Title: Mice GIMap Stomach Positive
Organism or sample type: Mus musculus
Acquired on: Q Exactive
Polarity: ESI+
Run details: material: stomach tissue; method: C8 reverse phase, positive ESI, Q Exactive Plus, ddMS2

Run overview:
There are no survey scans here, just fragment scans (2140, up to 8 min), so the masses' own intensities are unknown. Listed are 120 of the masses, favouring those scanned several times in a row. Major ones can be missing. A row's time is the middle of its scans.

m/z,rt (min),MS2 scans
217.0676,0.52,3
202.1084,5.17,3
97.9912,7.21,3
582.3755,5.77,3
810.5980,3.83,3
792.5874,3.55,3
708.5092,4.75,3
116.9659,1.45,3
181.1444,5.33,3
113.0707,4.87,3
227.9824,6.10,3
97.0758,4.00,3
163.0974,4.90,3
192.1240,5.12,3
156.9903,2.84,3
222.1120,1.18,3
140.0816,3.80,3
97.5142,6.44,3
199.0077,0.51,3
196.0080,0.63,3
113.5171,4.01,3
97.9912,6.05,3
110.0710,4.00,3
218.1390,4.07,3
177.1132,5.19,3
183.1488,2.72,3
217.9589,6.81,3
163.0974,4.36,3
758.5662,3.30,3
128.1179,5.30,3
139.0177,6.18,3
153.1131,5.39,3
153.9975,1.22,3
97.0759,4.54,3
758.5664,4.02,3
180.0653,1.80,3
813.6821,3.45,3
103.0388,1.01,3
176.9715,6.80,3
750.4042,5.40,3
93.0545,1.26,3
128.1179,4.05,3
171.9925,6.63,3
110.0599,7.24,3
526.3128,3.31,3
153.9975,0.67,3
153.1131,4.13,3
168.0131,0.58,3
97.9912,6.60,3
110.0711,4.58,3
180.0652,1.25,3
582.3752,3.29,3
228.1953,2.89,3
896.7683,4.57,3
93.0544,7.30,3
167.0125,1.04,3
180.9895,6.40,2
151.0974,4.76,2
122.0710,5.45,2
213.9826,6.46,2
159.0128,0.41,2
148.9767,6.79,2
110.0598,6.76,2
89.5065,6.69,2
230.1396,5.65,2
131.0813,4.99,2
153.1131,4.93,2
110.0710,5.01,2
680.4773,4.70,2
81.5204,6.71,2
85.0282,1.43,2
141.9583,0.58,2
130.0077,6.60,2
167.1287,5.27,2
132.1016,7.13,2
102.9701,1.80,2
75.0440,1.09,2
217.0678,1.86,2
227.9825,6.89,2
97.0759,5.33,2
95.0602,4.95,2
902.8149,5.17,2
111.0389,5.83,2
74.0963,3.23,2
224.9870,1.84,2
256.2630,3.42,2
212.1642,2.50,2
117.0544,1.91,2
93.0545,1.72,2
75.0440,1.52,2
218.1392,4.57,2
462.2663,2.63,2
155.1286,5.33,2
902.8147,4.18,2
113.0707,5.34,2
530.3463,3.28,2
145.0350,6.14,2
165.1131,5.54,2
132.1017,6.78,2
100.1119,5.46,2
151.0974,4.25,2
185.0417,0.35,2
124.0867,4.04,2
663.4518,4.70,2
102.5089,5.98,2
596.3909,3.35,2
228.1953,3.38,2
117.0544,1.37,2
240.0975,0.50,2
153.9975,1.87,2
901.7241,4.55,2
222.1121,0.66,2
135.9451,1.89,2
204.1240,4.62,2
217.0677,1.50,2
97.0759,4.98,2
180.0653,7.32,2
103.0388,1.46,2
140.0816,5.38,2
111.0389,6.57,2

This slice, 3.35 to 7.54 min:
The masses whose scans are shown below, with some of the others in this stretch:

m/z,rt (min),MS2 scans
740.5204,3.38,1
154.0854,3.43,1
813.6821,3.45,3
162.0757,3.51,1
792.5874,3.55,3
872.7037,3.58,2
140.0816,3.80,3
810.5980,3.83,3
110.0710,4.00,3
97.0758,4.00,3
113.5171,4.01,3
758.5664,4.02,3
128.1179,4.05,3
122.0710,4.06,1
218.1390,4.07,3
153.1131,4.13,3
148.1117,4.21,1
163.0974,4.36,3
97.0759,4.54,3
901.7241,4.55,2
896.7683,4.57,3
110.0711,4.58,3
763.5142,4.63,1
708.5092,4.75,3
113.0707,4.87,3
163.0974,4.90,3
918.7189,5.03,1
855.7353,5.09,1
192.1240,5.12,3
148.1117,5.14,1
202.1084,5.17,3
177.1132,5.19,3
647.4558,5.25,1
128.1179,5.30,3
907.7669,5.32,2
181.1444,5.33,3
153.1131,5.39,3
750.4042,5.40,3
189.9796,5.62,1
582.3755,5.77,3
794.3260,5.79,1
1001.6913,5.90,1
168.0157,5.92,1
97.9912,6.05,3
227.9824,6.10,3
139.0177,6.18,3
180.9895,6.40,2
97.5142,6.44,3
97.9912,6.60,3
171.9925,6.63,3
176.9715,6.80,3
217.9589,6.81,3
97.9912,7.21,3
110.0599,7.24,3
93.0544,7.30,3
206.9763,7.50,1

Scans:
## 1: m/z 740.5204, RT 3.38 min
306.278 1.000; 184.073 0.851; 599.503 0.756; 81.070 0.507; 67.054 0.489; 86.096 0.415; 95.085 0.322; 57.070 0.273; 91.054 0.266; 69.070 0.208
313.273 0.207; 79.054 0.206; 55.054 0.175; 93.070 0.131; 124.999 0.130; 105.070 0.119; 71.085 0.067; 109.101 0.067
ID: Tentative composition C41H75NO8P+.
Fragment ions:
- 599.503: C39H67O4+
- 313.273: C19H37O3+
- 306.278: C20H36NO+
- 184.073: C5H15NO4P+
- 124.999: C2H6O4P+
- 109.101: C8H13+
- 105.070: C8H9+
- 95.085: C7H11+
- 93.070: C7H9+
- 91.054: C7H7+
- 86.096: C5H12N+
- 81.070: C6H9+
- 79.054: C6H7+
- 71.085: C5H11+
- 69.070: C5H9+
- 67.054: C5H7+
- 57.070: C4H9+
- 55.054: C4H7+

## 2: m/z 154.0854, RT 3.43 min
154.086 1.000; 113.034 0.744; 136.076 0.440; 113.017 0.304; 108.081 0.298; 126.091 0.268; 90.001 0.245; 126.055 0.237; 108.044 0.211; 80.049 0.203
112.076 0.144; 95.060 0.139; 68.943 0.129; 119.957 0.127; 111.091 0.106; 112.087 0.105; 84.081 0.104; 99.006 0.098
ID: Composition C8H12NO2+; not identified further.
Fragment ions:
- 154.086: C8H12NO2+ precursor
- 136.076: C8H10NO+ (loss of H2O)
- 126.091: C7H12NO+ (loss of CO)
- 126.055: C6H8NO2+ (loss of C2H4)
- 112.076: C6H10NO+ (loss of C2H2O)
- 108.081: C7H10N+ (loss of CH2O2)
- 108.044: C6H6NO+ (loss of C2H6O)
- 84.081: C5H10N+ (loss of C3H2O2)
- 80.049: C5H6N+ (loss of C3H6O2)

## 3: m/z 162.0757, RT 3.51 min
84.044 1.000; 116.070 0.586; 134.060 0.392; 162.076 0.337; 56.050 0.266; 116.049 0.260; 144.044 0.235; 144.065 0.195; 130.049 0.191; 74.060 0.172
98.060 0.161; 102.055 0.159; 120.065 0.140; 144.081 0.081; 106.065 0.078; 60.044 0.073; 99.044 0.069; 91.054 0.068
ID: Tentatively Glutamic acid gamma methyl ester, COC(=O)CCC(N)C(=O)O or a related isomer (C6H11NO4, [M+H]+). Class: Carboxylic acids and derivatives.
Fragment ions:
- 162.076: C6H12NO4+ precursor
- 144.065: C6H10NO3+ (loss of H2O)
- 130.049: C5H8NO3+ (loss of CH4O)
- 120.065: C4H10NO3+ (loss of C2H2O)
- 116.070: C5H10NO2+ (loss of CH2O2)
- 102.055: C4H8NO2+ (loss of C2H4O2)
- 99.044: C5H7O2+ (loss of CH5NO2)
- 98.060: C5H8NO+ (loss of CH2O2 + H2O)
- 84.044: C4H6NO+ (loss of C2H6O3)
- 74.060: C3H8NO+ (loss of C3H4O3)
- 60.044: C2H6NO+
- 56.050: C3H6N+
Candidates for C6H11NO4 [M+H]+, with the chance of each:
- Glutamic acid gamma methyl ester, COC(=O)CCC(N)C(=O)O (0.30)
- Aminoadipate, NC(CCCC(=O)O)C(=O)O (0.04)
- methyl glutamate, COC(=O)C(N)CCC(=O)O (0.03)
- not listed (0.63)

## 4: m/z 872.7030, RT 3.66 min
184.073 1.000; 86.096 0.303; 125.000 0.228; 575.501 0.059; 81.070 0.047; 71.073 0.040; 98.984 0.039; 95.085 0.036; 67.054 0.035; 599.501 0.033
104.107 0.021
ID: Tentatively the lipid PC 42:2 (C50H96NO8P, [M+H]+). The selected precursor is its M+2 isotope peak.

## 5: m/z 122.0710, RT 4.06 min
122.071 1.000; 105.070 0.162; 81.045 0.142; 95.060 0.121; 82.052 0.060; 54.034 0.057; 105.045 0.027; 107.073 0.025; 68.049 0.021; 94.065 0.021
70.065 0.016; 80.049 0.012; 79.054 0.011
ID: Composition C6H8N3+; not identified further.
Fragment ions:
- 122.071: C6H8N3+ precursor
- 105.045: C6H5N2+ (loss of NH3)
- 95.060: C5H7N2+ (loss of HCN)
- 81.045: C4H5N2+ (loss of C2H3N)
- 80.049: C5H6N+ (loss of CH2N2)
- 68.049: C4H6N+ (loss of C2H2N2)
- 54.034: C3H4N+ (loss of C3H4N2)

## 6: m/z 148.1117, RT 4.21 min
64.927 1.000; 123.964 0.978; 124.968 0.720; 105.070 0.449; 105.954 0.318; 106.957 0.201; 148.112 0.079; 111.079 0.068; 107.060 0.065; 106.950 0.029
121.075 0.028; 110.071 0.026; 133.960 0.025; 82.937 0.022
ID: Tentative composition C10H14N+. The call may need more than this one scan. Much of the strong signal is not assigned to this ion.

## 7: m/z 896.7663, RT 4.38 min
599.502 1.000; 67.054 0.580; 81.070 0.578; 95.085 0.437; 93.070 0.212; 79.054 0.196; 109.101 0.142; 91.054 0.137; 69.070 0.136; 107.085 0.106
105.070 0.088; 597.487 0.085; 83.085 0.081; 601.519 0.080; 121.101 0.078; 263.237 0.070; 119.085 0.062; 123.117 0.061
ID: [M+NH4]+ of TG 54:6, C57H98O6 (rule-based lipid annotation).
Fragment ions:
- 601.519: C39H69O4+
- 599.502: C39H67O4+
- 597.487: C39H65O4+
- 263.237: C18H31O+
- 123.117: C9H15+
- 121.101: C9H13+
- 119.085: C9H11+
- 109.101: C8H13+
- 107.085: C8H11+
- 105.070: C8H9+
- 95.085: C7H11+
- 93.070: C7H9+
- 91.054: C7H7+
- 83.085: C6H11+
- 81.070: C6H9+
- 79.054: C6H7+
- 69.070: C5H9+
- 67.054: C5H7+

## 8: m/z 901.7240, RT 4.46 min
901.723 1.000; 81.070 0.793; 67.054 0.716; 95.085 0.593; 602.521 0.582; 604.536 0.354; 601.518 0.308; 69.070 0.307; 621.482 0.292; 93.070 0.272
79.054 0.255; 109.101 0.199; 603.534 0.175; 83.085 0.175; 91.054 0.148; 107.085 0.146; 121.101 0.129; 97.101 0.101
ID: Comes out with scan 7, and together they fit one molecule, C57H98O6, as [M+NH4]+ there and [M+Na]+ here. The ion is then C57H98NaO6+.
Fragment ions:
- 901.723: C57H98NaO6+ precursor
- 621.482: C39H66NaO4+
- 603.534: C39H71O4+
- 601.518: C39H69O4+
- 121.101: C9H13+
- 109.101: C8H13+
- 107.085: C8H11+
- 97.101: C7H13+
- 95.085: C7H11+
- 93.070: C7H9+
- 91.054: C7H7+
- 83.085: C6H11+
- 81.070: C6H9+
- 79.054: C6H7+
- 69.070: C5H9+
- 67.054: C5H7+

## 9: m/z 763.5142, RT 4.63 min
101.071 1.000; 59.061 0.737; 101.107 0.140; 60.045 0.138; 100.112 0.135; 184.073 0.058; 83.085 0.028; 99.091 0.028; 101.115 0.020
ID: Small ions: 101.107 C5H13N2+, 101.071 C4H9N2O+, 100.112 C6H14N+, 60.045 C2H6NO+, 59.061 C2H7N2+. No formula scored well. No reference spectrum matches.

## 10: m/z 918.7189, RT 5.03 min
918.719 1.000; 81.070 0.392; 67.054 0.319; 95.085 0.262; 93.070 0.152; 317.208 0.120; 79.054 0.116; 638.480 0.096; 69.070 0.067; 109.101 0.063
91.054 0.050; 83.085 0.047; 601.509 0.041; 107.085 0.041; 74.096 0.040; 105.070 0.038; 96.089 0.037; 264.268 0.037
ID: Tentative composition C57H98NaO7+.

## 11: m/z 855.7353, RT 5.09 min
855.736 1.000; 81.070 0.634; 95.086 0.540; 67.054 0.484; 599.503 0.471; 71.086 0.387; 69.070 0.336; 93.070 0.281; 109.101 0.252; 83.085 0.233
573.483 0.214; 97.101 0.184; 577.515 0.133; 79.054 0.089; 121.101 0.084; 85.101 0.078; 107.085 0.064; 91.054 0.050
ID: Small ions: 121.101 C9H13+, 109.101 C8H13+, 107.085 C8H11+, 97.101 C7H13+, 95.086 C7H11+, 93.070 C7H9+, 91.054 C7H7+, 85.101 C6H13+, 83.085 C6H11+, 81.070 C6H9+, 79.054 C6H7+, 71.086 C5H11+, 69.070 C5H9+, 67.054 C5H7+. No formula scored well. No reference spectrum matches.

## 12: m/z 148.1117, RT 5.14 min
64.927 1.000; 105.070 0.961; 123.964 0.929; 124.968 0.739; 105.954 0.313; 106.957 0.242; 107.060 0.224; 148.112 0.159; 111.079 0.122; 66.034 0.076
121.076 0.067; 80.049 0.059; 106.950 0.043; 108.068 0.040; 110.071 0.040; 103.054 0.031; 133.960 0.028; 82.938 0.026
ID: Tentative composition C10H14N+. The call may need more than this one scan. Much of the strong signal is not assigned to this ion.

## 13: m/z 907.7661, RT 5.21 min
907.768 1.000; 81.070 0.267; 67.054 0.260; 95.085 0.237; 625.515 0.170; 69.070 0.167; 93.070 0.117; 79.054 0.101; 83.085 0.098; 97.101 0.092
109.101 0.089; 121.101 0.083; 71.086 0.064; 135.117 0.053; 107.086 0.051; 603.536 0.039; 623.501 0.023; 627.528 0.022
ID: Likely formula C57H104O6 ([M+Na]+, ion C57H104NaO6+). Class: Glycerolipids.
Fragment ions:
- 907.768: C57H104NaO6+ precursor
- 625.515: C39H70NaO4+
- 623.501: C39H68NaO4+
- 135.117: C10H15+
- 121.101: C9H13+
- 109.101: C8H13+
- 107.086: C8H11+
- 97.101: C7H13+
- 95.085: C7H11+
- 93.070: C7H9+
- 83.085: C6H11+
- 81.070: C6H9+
- 79.054: C6H7+
- 71.086: C5H11+
- 69.070: C5H9+
- 67.054: C5H7+

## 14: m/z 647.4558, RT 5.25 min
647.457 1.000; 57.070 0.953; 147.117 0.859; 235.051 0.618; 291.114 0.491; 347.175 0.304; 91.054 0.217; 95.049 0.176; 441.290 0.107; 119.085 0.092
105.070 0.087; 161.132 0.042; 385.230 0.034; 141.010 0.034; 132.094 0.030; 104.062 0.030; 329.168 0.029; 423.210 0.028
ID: Tentatively Irgafos 168, CC(C)(C)c1ccc(OP(Oc2ccc(C(C)(C)C)cc2C(C)(C)C)Oc2ccc(C(C)(C)C)cc2C(C)(C)C)c(C(C)(C)C)c1 (C42H63O3P, [M+H]+). Class: Benzene and substituted derivatives.
Fragment ions:
- 647.457: C42H64O3P+ precursor
- 347.175: C20H28O3P+
- 291.114: C16H20O3P+
- 235.051: C12H12O3P+
- 161.132: C12H17+
- 147.117: C11H15+
- 119.085: C9H11+
- 105.070: C8H9+
- 91.054: C7H7+
- 57.070: C4H9+
Candidates for C42H63O3P [M+H]+, with the chance of each:
- Irgafos 168, CC(C)(C)c1ccc(OP(Oc2ccc(C(C)(C)C)cc2C(C)(C)C)Oc2ccc(C(C)(C)C)cc2C(C)(C)C)c(C(C)(C)C)c1 (0.51)
- tris(3,5-ditert-butylphenyl) phosphite, CC(C)(C)c1cc(OP(Oc2cc(C(C)(C)C)cc(C(C)(C)C)c2)Oc2cc(C(C)(C)C)cc(C(C)(C)C)c2)cc(C(C)(C)C)c1 (0.07)
- not listed (0.42)

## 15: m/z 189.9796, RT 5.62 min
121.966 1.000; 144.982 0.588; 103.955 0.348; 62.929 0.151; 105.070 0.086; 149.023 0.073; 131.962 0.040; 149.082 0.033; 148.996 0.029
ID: Reads as inorganic or metal-containing ion.

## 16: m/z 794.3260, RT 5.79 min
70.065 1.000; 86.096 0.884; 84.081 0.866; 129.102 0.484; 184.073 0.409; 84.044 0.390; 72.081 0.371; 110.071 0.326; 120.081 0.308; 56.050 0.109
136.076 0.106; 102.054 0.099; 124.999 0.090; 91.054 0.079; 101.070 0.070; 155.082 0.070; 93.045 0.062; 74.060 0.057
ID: Small ions: 136.076 C8H10NO+, 129.102 C6H13N2O+, 120.081 C8H10N+, 110.071 C5H8N3+, 102.054 C4H8NO2+, 101.070 C4H9N2O+, 91.054 C7H7+, 86.096 C5H12N+, 84.081 C5H10N+, 84.044 C4H6NO+, 72.081 C4H10N+, 70.065 C4H8N+, 56.050 C3H6N+. Possible markers: 120.081 (phenylalanine immonium), 110.071 (histidine immonium), 84.081 (lysine or pipecolate immonium). No formula scored well. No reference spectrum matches.

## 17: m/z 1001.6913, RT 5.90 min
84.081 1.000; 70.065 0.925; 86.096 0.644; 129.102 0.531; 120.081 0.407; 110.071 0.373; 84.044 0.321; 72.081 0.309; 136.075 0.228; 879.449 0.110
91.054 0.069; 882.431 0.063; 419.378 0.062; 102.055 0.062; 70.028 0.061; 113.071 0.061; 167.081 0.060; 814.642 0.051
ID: Small ions: 167.081 C8H11N2O2+, 136.075 C8H10NO+, 129.102 C6H13N2O+, 120.081 C8H10N+, 113.071 C5H9N2O+, 110.071 C5H8N3+, 102.055 C4H8NO2+, 91.054 C7H7+, 86.096 C5H12N+, 84.081 C5H10N+, 84.044 C4H6NO+, 72.081 C4H10N+, 70.065 C4H8N+, 70.028 C3H4NO+. Possible markers: 136.075 (tyrosine immonium), 120.081 (phenylalanine immonium), 110.071 (histidine immonium). No formula scored well. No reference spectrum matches.

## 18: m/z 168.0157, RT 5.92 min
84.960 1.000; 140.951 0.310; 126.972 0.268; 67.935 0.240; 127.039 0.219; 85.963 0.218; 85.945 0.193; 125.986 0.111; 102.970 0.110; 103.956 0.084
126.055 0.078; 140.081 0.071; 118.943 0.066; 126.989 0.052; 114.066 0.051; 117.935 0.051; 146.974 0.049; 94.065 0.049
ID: Reads as inorganic or metal-containing ion.

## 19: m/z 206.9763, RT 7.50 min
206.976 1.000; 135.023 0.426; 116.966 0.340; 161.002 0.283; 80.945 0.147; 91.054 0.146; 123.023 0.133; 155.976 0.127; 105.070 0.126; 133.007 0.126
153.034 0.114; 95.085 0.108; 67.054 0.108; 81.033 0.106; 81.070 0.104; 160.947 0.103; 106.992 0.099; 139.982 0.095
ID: No formula scored well. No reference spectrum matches.

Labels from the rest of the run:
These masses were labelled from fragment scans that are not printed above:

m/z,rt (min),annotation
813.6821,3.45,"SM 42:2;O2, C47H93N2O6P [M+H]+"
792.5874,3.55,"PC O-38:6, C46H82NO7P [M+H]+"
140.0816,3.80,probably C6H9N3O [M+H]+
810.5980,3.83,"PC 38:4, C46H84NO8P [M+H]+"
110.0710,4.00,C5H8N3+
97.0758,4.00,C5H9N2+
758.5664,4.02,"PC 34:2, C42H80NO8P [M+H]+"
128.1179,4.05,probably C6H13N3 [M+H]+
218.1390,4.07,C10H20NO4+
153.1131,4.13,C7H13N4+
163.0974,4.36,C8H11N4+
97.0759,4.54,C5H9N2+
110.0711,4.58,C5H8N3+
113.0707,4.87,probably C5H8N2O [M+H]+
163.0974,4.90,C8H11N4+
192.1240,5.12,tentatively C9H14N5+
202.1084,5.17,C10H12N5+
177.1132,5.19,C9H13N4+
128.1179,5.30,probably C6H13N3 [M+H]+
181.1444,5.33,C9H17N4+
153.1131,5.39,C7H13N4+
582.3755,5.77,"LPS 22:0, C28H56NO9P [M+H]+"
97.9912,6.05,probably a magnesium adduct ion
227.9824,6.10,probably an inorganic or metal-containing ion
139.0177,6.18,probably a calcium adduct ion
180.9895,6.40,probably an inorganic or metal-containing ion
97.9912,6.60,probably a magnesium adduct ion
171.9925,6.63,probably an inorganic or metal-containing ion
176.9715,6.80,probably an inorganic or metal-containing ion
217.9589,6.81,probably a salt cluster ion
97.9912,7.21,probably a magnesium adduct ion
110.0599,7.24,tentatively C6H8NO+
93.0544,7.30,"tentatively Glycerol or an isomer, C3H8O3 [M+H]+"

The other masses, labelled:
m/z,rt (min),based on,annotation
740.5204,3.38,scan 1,tentatively C41H75NO8P+
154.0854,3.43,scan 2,C8H12NO2+
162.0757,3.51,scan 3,"tentatively Glutamic acid gamma methyl ester or an isomer, C6H11NO4 [M+H]+"
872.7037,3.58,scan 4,perhaps an isotope peak of C50H97NO8P+
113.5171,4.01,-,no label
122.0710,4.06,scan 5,C6H8N3+
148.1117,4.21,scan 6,tentatively C10H14N+ (the spectrum may be mixed)
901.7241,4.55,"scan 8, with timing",probably [M+Na]+ of the molecule that gives 896.7683 (TG 54:6)
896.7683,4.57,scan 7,"TG 54:6, C57H98O6 [M+NH4]+"
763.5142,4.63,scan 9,no label
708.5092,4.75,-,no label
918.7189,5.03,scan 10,perhaps an isotope peak of C57H98NaO7+
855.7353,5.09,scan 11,no label
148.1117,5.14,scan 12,tentatively C10H14N+ (the spectrum may be mixed)
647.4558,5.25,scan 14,"tentatively Irgafos 168, C42H63O3P [M+H]+, usually a lab contaminant"
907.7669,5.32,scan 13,probably C57H104O6 [M+Na]+
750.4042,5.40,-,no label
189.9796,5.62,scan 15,probably an inorganic or metal-containing ion
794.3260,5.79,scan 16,no label
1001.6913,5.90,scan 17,no label
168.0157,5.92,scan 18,probably an inorganic or metal-containing ion
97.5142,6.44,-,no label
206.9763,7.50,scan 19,no label

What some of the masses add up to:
- At 4.57 min, 2 masses probably come from one molecule, TG 54:6 (C57H98O6): 896.7683 [M+NH4]+ and 901.7241 [M+Na]+.